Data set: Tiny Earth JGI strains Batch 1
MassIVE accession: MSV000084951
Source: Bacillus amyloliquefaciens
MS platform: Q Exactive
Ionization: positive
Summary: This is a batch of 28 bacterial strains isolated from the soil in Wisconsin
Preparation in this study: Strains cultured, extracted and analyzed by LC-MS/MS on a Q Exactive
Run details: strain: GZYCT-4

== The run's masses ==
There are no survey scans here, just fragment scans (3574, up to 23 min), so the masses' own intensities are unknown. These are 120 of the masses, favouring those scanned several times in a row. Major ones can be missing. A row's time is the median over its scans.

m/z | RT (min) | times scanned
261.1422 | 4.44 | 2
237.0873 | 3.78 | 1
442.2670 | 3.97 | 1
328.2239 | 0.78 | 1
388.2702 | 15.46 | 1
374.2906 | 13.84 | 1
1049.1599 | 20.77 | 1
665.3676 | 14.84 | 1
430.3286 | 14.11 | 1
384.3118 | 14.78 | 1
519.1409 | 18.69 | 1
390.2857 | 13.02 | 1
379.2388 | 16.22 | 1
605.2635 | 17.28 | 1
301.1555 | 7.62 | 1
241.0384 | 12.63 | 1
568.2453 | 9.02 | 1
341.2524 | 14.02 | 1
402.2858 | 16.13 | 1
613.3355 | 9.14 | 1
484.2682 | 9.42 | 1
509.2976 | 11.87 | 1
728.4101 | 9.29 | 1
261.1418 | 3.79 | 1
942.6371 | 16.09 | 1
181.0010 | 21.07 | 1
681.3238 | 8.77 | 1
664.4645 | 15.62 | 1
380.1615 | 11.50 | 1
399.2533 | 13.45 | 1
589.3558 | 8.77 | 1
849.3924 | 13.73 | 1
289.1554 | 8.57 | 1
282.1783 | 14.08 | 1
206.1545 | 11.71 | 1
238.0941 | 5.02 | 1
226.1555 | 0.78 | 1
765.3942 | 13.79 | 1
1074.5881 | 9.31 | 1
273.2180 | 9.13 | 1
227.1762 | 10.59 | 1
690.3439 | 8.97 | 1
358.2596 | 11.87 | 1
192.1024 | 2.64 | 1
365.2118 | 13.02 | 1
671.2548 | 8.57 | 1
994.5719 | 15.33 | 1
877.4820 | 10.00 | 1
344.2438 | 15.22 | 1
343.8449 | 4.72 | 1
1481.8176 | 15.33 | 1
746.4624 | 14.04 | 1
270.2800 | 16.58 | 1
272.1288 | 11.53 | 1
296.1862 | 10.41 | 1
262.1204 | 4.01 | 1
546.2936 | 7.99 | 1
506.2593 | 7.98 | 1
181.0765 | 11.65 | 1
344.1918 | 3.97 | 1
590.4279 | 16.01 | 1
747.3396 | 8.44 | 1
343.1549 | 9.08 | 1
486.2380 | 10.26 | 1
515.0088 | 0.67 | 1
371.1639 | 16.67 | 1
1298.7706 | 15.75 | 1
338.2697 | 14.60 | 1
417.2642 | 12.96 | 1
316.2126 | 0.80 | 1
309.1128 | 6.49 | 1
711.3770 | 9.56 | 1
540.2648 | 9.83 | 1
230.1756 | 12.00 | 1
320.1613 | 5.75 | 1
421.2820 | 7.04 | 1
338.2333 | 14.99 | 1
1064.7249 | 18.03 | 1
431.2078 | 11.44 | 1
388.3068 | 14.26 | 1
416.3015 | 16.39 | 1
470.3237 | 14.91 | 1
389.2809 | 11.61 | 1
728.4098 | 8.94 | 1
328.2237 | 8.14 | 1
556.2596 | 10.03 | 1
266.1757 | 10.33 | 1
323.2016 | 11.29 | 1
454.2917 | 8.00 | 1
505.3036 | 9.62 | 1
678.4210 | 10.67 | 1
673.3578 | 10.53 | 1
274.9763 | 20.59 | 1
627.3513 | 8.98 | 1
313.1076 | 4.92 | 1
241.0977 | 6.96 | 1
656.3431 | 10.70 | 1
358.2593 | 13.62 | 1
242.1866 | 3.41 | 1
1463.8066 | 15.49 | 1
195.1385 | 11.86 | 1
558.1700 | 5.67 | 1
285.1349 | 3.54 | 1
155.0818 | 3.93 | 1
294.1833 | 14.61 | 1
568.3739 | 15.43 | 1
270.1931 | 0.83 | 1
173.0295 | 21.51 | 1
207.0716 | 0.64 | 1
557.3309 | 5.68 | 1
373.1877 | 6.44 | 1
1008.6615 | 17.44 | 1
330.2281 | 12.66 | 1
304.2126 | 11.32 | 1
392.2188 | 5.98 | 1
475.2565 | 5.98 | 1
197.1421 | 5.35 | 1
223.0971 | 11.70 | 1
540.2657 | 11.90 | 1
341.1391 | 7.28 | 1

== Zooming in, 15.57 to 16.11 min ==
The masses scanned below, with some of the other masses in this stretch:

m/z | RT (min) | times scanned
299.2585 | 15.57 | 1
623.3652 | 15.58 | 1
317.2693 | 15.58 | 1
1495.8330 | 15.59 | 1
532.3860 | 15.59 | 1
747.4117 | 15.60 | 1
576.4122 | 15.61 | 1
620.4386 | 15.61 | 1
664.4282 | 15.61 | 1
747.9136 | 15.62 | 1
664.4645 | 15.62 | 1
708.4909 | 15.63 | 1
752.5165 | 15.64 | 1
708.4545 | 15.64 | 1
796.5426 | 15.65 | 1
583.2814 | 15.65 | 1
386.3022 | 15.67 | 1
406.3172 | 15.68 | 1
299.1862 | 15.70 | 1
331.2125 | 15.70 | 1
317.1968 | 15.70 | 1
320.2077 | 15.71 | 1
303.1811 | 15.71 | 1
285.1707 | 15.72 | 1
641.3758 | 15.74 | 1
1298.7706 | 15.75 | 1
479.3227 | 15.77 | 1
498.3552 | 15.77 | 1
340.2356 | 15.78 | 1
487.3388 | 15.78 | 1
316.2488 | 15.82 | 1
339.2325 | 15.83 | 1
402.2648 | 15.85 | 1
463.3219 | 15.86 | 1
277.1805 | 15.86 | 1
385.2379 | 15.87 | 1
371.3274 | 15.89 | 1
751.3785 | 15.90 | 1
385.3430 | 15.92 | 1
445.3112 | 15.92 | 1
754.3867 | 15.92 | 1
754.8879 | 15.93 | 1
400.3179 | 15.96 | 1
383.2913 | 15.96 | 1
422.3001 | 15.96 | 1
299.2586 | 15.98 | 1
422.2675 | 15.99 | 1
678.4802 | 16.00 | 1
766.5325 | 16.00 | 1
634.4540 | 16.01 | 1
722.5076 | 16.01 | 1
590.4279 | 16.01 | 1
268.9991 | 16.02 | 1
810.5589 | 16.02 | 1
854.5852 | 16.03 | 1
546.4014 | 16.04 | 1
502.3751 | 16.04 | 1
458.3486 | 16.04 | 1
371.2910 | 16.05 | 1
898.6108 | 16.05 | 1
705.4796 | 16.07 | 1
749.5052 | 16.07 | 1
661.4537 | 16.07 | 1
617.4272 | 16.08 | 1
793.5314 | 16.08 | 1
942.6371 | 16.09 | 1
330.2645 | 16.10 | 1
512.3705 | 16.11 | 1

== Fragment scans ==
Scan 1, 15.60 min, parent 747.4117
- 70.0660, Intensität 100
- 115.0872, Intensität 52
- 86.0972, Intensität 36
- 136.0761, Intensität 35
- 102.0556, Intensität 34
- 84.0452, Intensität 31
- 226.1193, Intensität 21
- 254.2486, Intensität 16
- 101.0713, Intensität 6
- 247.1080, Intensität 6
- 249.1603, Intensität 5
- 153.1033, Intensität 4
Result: Small ions: 136.0761 C8H10NO+, 115.0872 C5H11N2O+, 102.0556 C4H8NO2+, 86.0972 C5H12N+, 84.0452 C4H6NO+. Commonly read as 136.0761 (tyrosine immonium), 86.0972 (leucine or isoleucine immonium), 84.0452 (glutamate or glutamine fragment), though other structures fit.

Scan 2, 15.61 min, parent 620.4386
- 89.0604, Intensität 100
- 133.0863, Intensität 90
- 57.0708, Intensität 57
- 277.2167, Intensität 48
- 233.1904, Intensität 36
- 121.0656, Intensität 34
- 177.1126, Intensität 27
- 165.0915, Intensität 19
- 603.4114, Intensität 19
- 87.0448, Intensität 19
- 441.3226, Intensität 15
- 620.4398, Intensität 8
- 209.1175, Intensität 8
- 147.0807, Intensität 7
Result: Fragment formulas: 277.2167 C18H29O2+, 233.1904 C16H25O+, 133.0863 C6H13O3+, 121.0656 C8H9O+, 89.0604 C4H9O2+, 57.0708 C4H9+. Likely formula C32H58O10 ([M+NH4]+, ion C32H62NO10+).
Possible structures for C32H58O10 [M+NH4]+ (probability):
  Igepal CA, CC(C)(C)CC(C)(C)c1ccc(OCCOCCOCCOCCOCCOCCOCCOCCOCCO)cc1 (0.48)
  CCCCCCCCc1ccc(OCCOCCOCCOCCOCCOCCOCCOCCOCCO)cc1 (0.10)
  none of these (0.42)

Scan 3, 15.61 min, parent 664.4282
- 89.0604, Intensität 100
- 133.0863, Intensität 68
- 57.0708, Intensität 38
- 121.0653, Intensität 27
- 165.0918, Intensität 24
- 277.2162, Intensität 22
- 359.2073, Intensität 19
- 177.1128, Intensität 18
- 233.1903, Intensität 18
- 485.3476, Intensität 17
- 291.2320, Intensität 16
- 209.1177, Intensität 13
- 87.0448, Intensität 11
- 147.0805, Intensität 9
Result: Assigned ions: 133.0863 C6H13O3+, 121.0653 C8H9O+, 89.0604 C4H9O2+, 57.0708 C4H9+. Likely formula C33H58O12 ([M+NH4]+, ion C33H62NO12+).

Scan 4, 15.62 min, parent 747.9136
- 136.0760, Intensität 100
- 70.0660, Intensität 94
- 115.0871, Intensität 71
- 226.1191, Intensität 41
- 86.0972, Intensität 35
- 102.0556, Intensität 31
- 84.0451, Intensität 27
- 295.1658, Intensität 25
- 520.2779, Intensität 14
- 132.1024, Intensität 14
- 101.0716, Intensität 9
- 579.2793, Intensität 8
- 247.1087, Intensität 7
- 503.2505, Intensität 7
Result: Small ions: 136.0760 C8H10NO+, 115.0871 C5H11N2O+, 102.0556 C4H8NO2+, 86.0972 C5H12N+, 84.0451 C4H6NO+. Commonly read as 136.0760 (tyrosine immonium), 86.0972 (leucine or isoleucine immonium), 84.0451 (glutamate or glutamine fragment), though other structures fit.

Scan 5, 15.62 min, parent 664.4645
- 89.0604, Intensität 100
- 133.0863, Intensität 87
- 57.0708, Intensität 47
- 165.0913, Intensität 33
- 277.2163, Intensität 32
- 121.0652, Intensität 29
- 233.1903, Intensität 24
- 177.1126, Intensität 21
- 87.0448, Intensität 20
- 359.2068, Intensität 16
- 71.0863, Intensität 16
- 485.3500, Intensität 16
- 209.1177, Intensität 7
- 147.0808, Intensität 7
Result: Likely formula C34H62O11 ([M+NH4]+, ion C34H66NO11+).
Possible structures for C34H62O11 [M+NH4]+ (probability):
  Oxtoxynol-10, CC(C)(C)CC(C)(C)c1ccc(OCCOCCOCCOCCOCCOCCOCCOCCOCCOCCO)cc1 (0.48)
  CCCCCCCCc1ccc(OCCOCCOCCOCCOCCOCCOCCOCCOCCOCCO)cc1 (0.10)
  none of these (0.42)

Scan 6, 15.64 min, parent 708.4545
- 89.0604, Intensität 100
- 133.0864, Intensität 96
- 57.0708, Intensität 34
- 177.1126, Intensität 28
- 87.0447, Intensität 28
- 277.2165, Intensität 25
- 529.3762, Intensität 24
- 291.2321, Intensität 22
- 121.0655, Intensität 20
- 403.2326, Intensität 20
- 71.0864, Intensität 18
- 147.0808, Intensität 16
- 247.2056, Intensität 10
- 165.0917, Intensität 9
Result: Ion formula probably C35H66NO13+.

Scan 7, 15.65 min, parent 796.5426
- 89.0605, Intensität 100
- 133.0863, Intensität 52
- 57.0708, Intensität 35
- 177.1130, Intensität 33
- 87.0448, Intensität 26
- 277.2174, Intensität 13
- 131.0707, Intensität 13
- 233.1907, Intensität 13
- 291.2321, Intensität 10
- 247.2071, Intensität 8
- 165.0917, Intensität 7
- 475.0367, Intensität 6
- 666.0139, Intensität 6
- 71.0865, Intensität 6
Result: Likely formula C40H74O14 ([M+NH4]+, ion C40H78NO14+). Likely class: Benzene and substituted derivatives.
Possible structures for C40H74O14 [M+NH4]+ (probability):
  Triton X-100.13, CC(C)(C)CC(C)(C)c1ccc(OCCOCCOCCOCCOCCOCCOCCOCCOCCOCCOCCOCCOCCO)cc1 (0.48)
  CCCCCCCCc1ccc(OCCOCCOCCOCCOCCOCCOCCOCCOCCOCCOCCOCCOCCO)cc1 (0.15)
  none of these (0.37)

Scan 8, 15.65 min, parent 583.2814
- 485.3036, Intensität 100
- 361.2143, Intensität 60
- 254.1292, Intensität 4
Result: Ion formula probably C31H45NaO7P+.

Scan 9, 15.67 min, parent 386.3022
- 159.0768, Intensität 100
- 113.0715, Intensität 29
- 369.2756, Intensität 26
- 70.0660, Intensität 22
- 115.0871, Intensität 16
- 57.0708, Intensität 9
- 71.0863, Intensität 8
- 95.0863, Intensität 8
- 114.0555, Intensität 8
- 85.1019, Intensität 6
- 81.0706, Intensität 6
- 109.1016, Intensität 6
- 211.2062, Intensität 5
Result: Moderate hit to Citrulline-C14:0, CCCCCCCCCCCCCC(=O)NC(CCCNC(N)=O)C(=O)O; C20H39N3O4 as [M+H]+. The formula is firmer than the structure. Chain isomers are possible.

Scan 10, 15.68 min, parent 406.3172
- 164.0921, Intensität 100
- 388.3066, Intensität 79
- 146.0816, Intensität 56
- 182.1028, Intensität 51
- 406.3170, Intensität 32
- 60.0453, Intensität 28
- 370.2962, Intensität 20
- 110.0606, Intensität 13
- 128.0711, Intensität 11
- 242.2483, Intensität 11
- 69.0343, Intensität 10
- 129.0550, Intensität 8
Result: Assigned ions: 388.3066 C21H42NO5+, 182.1028 C6H16NO5+, 164.0921 C6H14NO4+, 146.0816 C6H12NO3+. Likely formula C21H43NO6 ([M+H]+, ion C21H44NO6+).

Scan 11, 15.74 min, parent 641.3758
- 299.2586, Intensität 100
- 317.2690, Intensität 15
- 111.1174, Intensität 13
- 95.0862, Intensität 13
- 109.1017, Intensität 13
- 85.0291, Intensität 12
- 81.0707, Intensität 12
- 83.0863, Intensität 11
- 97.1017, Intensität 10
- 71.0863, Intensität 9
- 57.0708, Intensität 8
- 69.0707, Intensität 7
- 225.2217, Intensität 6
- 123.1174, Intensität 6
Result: Neutral losses: C12H20O10 to 317.2690. Ion formula probably C30H57O14+.

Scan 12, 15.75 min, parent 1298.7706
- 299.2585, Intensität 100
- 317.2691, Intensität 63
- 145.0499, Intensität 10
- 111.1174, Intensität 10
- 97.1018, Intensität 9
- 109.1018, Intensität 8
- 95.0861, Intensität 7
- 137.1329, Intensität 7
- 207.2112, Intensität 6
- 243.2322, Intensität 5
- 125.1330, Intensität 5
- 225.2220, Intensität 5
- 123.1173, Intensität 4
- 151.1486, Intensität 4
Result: Ion formula probably C60H116NO28+.

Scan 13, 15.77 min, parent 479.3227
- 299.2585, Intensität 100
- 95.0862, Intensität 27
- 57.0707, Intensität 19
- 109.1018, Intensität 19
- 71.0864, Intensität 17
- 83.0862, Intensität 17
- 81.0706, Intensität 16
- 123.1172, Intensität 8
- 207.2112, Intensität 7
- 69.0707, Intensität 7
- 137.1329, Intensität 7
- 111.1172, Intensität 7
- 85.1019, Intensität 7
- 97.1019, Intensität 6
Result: Neutral losses: C6H12O6 to 299.2585. Assigned product ions: 299.2585 C18H35O3+, 95.0862 C7H11+, 57.0707 C4H9+. Probably MGMG 15:0, C24H46O9, as [M+H]+.

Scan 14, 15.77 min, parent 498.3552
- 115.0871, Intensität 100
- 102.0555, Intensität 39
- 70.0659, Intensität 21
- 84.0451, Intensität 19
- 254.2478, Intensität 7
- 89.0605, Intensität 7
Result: Ion formula probably C26H48N3O6+.

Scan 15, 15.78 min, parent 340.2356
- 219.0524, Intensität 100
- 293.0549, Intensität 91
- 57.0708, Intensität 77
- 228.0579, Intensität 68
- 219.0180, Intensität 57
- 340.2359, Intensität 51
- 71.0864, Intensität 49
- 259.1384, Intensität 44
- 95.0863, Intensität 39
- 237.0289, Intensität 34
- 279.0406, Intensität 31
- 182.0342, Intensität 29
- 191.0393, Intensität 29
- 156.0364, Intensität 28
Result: Ion formula probably C23H31O2+. The selected precursor is its M+1 isotope peak.

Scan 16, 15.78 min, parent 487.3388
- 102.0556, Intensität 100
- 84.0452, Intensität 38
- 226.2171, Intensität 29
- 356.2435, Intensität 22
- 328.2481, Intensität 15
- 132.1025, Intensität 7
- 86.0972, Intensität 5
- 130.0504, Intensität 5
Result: Fragment formulas: 102.0556 C4H8NO2+, 84.0452 C4H6NO+. Likely formula C25H46N2O7 ([M+H]+, ion C25H47N2O7+). Likely class: Carboxylic acids and derivatives.
Possible structures for C25H46N2O7 [M+H]+ (probability):
  Gageotetrin A, CCC(C)CCCCCCCC(O)CC(=O)NC(CCC(=O)O)C(=O)NC(CC(C)C)C(=O)O (0.13)
  CCCCCCCCCCCC(O)CC(=O)NC(CCC(=O)O)C(=O)NC(CC(C)C)C(=O)O (in silico) (0.06)
  CCCCCCCCCCCC(O)CC(=O)NC(CCC(=O)O)C(=O)NC(C(=O)O)C(C)CC (in silico) (0.03)
  none of these (0.78)

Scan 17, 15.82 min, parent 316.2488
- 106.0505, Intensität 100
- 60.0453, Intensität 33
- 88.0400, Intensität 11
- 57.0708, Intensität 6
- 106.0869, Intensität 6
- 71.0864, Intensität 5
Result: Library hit: CCCCCCCCCCCCCC(=O)NC(CO)C(=O)O; C17H33NO4; [M+H]+. Chain isomers are possible.

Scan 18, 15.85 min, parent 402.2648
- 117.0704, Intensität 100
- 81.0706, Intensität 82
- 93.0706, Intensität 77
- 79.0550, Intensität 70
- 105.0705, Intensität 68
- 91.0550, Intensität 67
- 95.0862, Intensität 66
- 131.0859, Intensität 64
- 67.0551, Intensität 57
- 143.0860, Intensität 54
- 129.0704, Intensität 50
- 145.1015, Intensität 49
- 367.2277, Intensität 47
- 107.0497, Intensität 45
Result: Neutral losses: H2O + NH3 to 367.2277. Fragment formulas: 117.0704 C9H9+, 81.0706 C6H9+. Likely formula C24H32O4 ([M+NH4]+, ion C24H36NO4+).
Possible structures for C24H32O4 [M+NH4]+ (probability):
  Resibufogenin, CC12CCC(O)CC1CCC1C2CCC2(C)C(c3ccc(=O)oc3)CC3OC312 (0.09)
  CC(c1ccccc1)C(O)C=CC1C2CCC(O2)C1CCC=CCCC(=O)O (0.07)
  none of these (0.84)

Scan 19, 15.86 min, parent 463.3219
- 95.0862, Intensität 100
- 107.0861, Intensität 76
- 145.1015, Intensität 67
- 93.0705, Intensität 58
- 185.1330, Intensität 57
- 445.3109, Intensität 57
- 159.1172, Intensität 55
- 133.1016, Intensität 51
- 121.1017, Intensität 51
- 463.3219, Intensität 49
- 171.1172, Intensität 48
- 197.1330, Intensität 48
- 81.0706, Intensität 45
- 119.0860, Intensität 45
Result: Peaks explained: 107.0861 C8H11+, 95.0862 C7H11+. Ion formula probably C31H43O3+.

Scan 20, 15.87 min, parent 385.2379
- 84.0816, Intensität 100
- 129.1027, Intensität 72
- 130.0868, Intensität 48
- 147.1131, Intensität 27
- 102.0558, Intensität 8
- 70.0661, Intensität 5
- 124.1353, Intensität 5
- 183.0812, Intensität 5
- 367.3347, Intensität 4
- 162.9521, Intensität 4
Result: Small ions: 147.1131 C6H15N2O2+, 130.0868 C6H12NO2+, 129.1027 C6H13N2O+, 102.0558 C4H8NO2+, 84.0816 C5H10N+. Commonly read as 84.0816 (lysine or pipecolate immonium), though other structures fit.

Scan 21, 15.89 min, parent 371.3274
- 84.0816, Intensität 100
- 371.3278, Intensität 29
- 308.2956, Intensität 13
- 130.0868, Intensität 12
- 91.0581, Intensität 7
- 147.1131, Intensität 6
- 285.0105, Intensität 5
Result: Assigned ions: 308.2956 C20H38NO+, 130.0868 C6H12NO2+, 84.0816 C5H10N+. The ion is C21H43N2O3+. Likely class: Carboxylic acids and derivatives.

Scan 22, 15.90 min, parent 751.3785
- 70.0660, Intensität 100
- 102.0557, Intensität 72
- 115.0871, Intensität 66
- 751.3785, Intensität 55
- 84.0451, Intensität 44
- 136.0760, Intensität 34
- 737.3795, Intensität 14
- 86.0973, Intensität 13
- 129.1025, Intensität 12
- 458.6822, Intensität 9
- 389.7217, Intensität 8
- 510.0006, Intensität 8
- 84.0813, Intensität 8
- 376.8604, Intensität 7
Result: Small ions: 136.0760 C8H10NO+, 129.1025 C6H13N2O+, 115.0871 C5H11N2O+, 102.0557 C4H8NO2+, 84.0451 C4H6NO+. Commonly read as 136.0760 (tyrosine immonium), 84.0451 (glutamate or glutamine fragment), though other structures fit.

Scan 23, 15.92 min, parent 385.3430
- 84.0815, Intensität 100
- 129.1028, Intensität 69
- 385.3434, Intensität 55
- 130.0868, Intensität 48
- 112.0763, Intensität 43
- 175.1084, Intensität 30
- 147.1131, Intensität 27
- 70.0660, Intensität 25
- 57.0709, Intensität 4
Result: Tentative: Lys-C16:0 (C22H44N2O3, [M+H]+), CCCCCCCCCCCCCCCC(=O)NC(CCCCN)C(=O)O, or a close isomer. The isomer CCCCCCCCCCCCCCCC(=O)NCCCCC(N)C(=O)O fits about as well. Class: Organic acids and derivatives > Carboxylic acids and derivatives.

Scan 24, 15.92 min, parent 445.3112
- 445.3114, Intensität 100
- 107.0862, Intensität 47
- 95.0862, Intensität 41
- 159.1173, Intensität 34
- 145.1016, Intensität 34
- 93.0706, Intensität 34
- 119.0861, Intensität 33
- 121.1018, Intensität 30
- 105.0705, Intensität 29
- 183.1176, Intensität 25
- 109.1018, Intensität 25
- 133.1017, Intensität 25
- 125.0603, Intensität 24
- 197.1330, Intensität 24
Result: Fragments: 159.1173 C12H15+, 145.1016 C11H13+, 119.0861 C9H11+, 107.0862 C8H11+, 95.0862 C7H11+, 93.0706 C7H9+. Ion formula probably C31H41O2+.

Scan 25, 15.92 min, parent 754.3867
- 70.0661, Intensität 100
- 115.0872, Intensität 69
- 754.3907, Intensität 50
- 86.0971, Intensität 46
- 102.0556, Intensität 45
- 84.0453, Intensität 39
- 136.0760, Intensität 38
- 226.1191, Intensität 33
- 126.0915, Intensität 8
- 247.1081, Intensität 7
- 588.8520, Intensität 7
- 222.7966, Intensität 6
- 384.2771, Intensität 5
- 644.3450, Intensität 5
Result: Small ions: 136.0760 C8H10NO+, 126.0915 C7H12NO+, 115.0872 C5H11N2O+, 102.0556 C4H8NO2+, 86.0971 C5H12N+. Commonly read as 136.0760 (tyrosine immonium), 86.0971 (leucine or isoleucine immonium), though other structures fit.

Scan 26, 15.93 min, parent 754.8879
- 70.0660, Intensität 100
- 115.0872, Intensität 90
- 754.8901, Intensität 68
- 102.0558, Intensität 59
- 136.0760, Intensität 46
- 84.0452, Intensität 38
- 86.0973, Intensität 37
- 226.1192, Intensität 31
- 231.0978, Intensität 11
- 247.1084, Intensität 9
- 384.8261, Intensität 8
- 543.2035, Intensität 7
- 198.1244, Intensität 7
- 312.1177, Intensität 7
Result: Small ions: 136.0760 C8H10NO+, 115.0872 C5H11N2O+, 102.0558 C4H8NO2+, 86.0973 C5H12N+, 84.0452 C4H6NO+. Commonly read as 136.0760 (tyrosine immonium), 86.0973 (leucine or isoleucine immonium), 84.0452 (glutamate or glutamine fragment), though other structures fit.

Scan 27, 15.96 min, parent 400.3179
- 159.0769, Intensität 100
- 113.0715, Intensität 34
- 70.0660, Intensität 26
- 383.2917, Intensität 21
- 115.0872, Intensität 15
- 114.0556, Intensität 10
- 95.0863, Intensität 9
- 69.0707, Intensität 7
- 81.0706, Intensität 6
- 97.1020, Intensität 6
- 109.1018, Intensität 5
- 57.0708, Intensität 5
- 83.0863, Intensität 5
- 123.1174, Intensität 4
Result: Fragments: 383.2917 C21H39N2O4+, 159.0769 C6H11N2O3+, 113.0715 C5H9N2O+, 70.0660 C4H8N+. Likely formula C21H41N3O4 ([M+H]+, ion C21H42N3O4+). Likely class: Carboxylic acids and derivatives.

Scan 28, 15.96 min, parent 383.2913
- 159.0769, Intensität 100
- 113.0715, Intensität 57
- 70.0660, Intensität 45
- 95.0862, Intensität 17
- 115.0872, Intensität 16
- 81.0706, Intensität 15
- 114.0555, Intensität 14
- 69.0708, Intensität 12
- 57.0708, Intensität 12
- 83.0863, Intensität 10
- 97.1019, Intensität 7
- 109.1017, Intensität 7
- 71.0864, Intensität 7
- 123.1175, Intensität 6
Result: Elutes with scan 27, and together they fit one molecule, C21H41N3O4, as [M+H]+ there and [M+H-NH3]+ here. Without that clue: A weak lead: FA 16:1 amide of glutamine, C21H38N2O4, [M+H]+. A better scan would help confirm this.

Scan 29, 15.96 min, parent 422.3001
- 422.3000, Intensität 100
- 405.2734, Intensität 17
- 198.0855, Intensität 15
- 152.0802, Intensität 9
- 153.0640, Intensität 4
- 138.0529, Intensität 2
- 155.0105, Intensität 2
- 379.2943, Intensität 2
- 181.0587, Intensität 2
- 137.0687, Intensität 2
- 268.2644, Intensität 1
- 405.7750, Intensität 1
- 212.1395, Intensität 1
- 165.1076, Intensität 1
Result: Elutes with scan 27, and the two masses fit one molecule, C21H41N3O4, as [M+H]+ there and [M+Na]+ here. The ion is then C21H41N3NaO4+.

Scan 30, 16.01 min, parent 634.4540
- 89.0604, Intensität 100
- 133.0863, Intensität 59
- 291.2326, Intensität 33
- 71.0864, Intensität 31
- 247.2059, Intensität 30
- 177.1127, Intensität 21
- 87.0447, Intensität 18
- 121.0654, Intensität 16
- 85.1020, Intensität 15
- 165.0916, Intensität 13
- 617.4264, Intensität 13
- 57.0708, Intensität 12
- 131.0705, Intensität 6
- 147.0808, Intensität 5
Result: [M+NH4]+, C33H60O10, CCCCCCCCCc1ccc(OCCOCCOCCOCCOCCOCCOCCOCCOCCO)cc1, Nonoxynol-9 [level 2]

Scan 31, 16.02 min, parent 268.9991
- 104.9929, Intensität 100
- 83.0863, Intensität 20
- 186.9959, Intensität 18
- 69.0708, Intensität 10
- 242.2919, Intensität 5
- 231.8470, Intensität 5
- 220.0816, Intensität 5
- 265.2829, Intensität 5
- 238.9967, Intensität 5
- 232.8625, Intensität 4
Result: Likely salt cluster ion: C6H9O6Na4+.

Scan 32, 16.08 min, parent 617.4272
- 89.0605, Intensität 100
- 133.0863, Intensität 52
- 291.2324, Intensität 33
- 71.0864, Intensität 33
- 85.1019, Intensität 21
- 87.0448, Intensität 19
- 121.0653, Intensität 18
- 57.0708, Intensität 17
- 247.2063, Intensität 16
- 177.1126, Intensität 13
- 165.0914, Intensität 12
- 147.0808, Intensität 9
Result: Elutes with scan 30, and together they fit one molecule, C33H60O10, as [M+NH4]+ there and [M+H]+ here. Likely Nonoxynol-9, CCCCCCCCCc1ccc(OCCOCCOCCOCCOCCOCCOCCOCCOCCO)cc1 (C33H60O10, [M+H]+). Likely class: Phenol ethers.
Possible structures for C33H60O10 [M+H]+ (probability):
  Nonoxynol-9, CCCCCCCCCc1ccc(OCCOCCOCCOCCOCCOCCOCCOCCOCCO)cc1 (0.75)
  CCC(C)CC(C)(CC)c1ccc(OCCOCCOCCOCCOCCOCCOCCOCCOCCO)cc1 (0.04)
  none of these (0.21)

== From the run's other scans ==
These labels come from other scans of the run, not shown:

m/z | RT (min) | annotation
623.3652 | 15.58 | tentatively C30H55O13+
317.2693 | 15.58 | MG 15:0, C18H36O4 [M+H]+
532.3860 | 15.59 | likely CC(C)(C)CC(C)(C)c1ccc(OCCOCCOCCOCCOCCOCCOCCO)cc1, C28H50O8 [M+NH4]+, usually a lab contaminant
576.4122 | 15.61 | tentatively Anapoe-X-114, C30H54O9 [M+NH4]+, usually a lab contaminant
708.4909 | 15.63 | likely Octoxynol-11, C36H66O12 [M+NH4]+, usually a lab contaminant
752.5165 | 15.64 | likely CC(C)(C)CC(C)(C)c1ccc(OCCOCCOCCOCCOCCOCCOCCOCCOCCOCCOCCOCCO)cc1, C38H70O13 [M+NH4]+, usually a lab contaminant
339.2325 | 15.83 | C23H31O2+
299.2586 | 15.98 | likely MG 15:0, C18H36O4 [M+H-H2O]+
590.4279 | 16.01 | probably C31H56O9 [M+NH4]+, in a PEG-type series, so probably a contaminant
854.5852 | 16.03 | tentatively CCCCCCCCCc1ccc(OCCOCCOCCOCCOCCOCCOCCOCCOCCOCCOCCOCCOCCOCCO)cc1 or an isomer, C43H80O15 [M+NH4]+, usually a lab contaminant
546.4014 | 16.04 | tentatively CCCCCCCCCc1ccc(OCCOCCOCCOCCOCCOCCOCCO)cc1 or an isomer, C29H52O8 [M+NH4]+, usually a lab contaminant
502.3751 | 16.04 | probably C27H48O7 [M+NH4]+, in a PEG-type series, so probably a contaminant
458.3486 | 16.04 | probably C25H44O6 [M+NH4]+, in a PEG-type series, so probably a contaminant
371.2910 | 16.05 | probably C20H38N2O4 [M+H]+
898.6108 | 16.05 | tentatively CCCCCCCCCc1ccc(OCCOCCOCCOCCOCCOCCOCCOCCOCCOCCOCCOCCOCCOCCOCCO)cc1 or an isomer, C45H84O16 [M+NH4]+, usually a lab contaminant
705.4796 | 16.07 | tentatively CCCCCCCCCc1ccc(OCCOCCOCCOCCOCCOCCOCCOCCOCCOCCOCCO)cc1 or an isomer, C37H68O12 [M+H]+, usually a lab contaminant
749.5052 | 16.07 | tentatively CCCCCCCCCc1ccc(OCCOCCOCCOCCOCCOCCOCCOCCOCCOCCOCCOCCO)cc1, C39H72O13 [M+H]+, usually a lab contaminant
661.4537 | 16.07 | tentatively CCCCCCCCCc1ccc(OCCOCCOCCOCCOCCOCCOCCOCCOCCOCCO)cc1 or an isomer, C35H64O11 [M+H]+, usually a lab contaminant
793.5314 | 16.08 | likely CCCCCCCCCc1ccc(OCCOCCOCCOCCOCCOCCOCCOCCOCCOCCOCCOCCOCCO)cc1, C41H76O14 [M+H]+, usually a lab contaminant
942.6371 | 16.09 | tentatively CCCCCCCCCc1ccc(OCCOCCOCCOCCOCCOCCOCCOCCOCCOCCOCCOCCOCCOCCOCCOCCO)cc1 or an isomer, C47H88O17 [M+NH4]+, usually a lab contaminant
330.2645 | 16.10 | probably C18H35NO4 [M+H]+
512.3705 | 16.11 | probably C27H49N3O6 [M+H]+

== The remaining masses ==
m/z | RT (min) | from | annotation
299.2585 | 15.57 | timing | probably [M+H-H2O]+ of the molecule that gives 317.2693 (MG 15:0)
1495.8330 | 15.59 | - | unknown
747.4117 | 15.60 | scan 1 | unknown
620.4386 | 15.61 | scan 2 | probably C32H58O10 [M+NH4]+, in a PEG-type series, so probably a contaminant
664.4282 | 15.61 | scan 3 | probably C33H58O12 [M+NH4]+
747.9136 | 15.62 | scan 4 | unknown
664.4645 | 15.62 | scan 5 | probably C34H62O11 [M+NH4]+, in a PEG-type series, so probably a contaminant
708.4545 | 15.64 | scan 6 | tentatively C35H66NO13+
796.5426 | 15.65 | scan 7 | probably C40H74O14 [M+NH4]+, in a PEG-type series, so probably a contaminant
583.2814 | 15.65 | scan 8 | tentatively C31H45NaO7P+
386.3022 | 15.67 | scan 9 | tentatively Citrulline-C14:0 or an isomer, C20H39N3O4 [M+H]+
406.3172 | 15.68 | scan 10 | probably C21H43NO6 [M+H]+
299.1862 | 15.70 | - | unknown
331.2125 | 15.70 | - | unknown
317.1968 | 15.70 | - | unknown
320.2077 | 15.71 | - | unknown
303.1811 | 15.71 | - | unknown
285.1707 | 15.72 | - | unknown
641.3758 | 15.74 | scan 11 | tentatively C30H57O14+
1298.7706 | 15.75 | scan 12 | tentatively C60H116NO28+
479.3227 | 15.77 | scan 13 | likely MGMG 15:0, C24H46O9 [M+H]+
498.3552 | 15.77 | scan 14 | tentatively C26H48N3O6+
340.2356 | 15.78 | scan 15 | perhaps an isotope peak of C23H31O2+
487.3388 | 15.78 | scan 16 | probably C25H46N2O7 [M+H]+
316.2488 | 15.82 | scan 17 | putatively CCCCCCCCCCCCCC(=O)NC(CO)C(=O)O or an isomer, C17H33NO4 [M+H]+
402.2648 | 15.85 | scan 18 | probably C24H32O4 [M+NH4]+
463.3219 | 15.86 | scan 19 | tentatively C31H43O3+
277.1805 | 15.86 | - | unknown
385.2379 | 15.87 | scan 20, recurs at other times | unknown (perhaps background, or a peak's tail)
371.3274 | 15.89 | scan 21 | C21H43N2O3+
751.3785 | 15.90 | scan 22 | unknown
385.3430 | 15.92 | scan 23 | tentatively Lys-C16:0 or an isomer, C22H44N2O3 [M+H]+
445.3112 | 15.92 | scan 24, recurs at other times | tentatively C31H41O2+ (perhaps background, or a peak's tail)
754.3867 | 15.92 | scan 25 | unknown
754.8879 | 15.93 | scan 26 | unknown
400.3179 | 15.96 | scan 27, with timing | probably [M+NH4]+ of the molecule that gives 383.2913 (tentatively FA 16:1 amide of glutamine)
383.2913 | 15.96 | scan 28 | tentatively FA 16:1 amide of glutamine, C21H38N2O4 [M+H]+
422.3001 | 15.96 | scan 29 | probably C21H41N3O4 [M+Na]+
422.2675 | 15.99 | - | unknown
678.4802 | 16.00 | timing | probably [M+NH4]+ of the molecule that gives 661.4537 (C35H64O11), usually a lab contaminant
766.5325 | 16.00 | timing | probably [M+NH4]+ of the molecule that gives 749.5052 (C39H72O13), usually a lab contaminant
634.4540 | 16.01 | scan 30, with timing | probably [M+NH4]+ of the molecule that gives 617.4272 (likely Nonoxynol-9), usually a lab contaminant
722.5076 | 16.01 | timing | probably [M+NH4]+ of the molecule that gives 705.4796 (C37H68O12), usually a lab contaminant
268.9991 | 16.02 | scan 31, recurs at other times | probably a salt cluster ion (perhaps background, or a peak's tail)
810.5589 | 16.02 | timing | probably [M+NH4]+ of the molecule that gives 793.5314 (C41H76O14), usually a lab contaminant
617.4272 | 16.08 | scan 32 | likely Nonoxynol-9, C33H60O10 [M+H]+, usually a lab contaminant

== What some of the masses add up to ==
- At 15.58 min, 2 masses probably come from one molecule, MG 15:0 (C18H36O4): 317.2693 [M+H]+ and 299.2585 [M+H-H2O]+.
- At 15.96 min, 2 masses probably come from one molecule, tentatively FA 16:1 amide of glutamine (C21H38N2O4): 383.2913 [M+H]+ and 400.3179 [M+NH4]+.
- At 16.07 min, 2 masses probably come from one molecule, tentatively CCCCCCCCCc1ccc(OCCOCCOCCOCCOCCOCCOCCOCCOCCOCCOCCO)cc1 or an isomer (C37H68O12), usually a lab contaminant: 705.4796 [M+H]+ and 722.5076 [M+NH4]+.
- At 16.07 min, 2 masses probably come from one molecule, tentatively CCCCCCCCCc1ccc(OCCOCCOCCOCCOCCOCCOCCOCCOCCOCCOCCOCCO)cc1 (C39H72O13), usually a lab contaminant: 749.5052 [M+H]+ and 766.5325 [M+NH4]+.
- At 16.07 min, 2 masses probably come from one molecule, tentatively CCCCCCCCCc1ccc(OCCOCCOCCOCCOCCOCCOCCOCCOCCOCCO)cc1 or an isomer (C35H64O11), usually a lab contaminant: 661.4537 [M+H]+ and 678.4802 [M+NH4]+.
- At 16.08 min, 2 masses probably come from one molecule, likely Nonoxynol-9 (C33H60O10), usually a lab contaminant: 617.4272 [M+H]+ and 634.4540 [M+NH4]+.
- At 16.08 min, 2 masses probably come from one molecule, likely CCCCCCCCCc1ccc(OCCOCCOCCOCCOCCOCCOCCOCCOCCOCCOCCOCCOCCO)cc1 (C41H76O14), usually a lab contaminant: 793.5314 [M+H]+ and 810.5589 [M+NH4]+.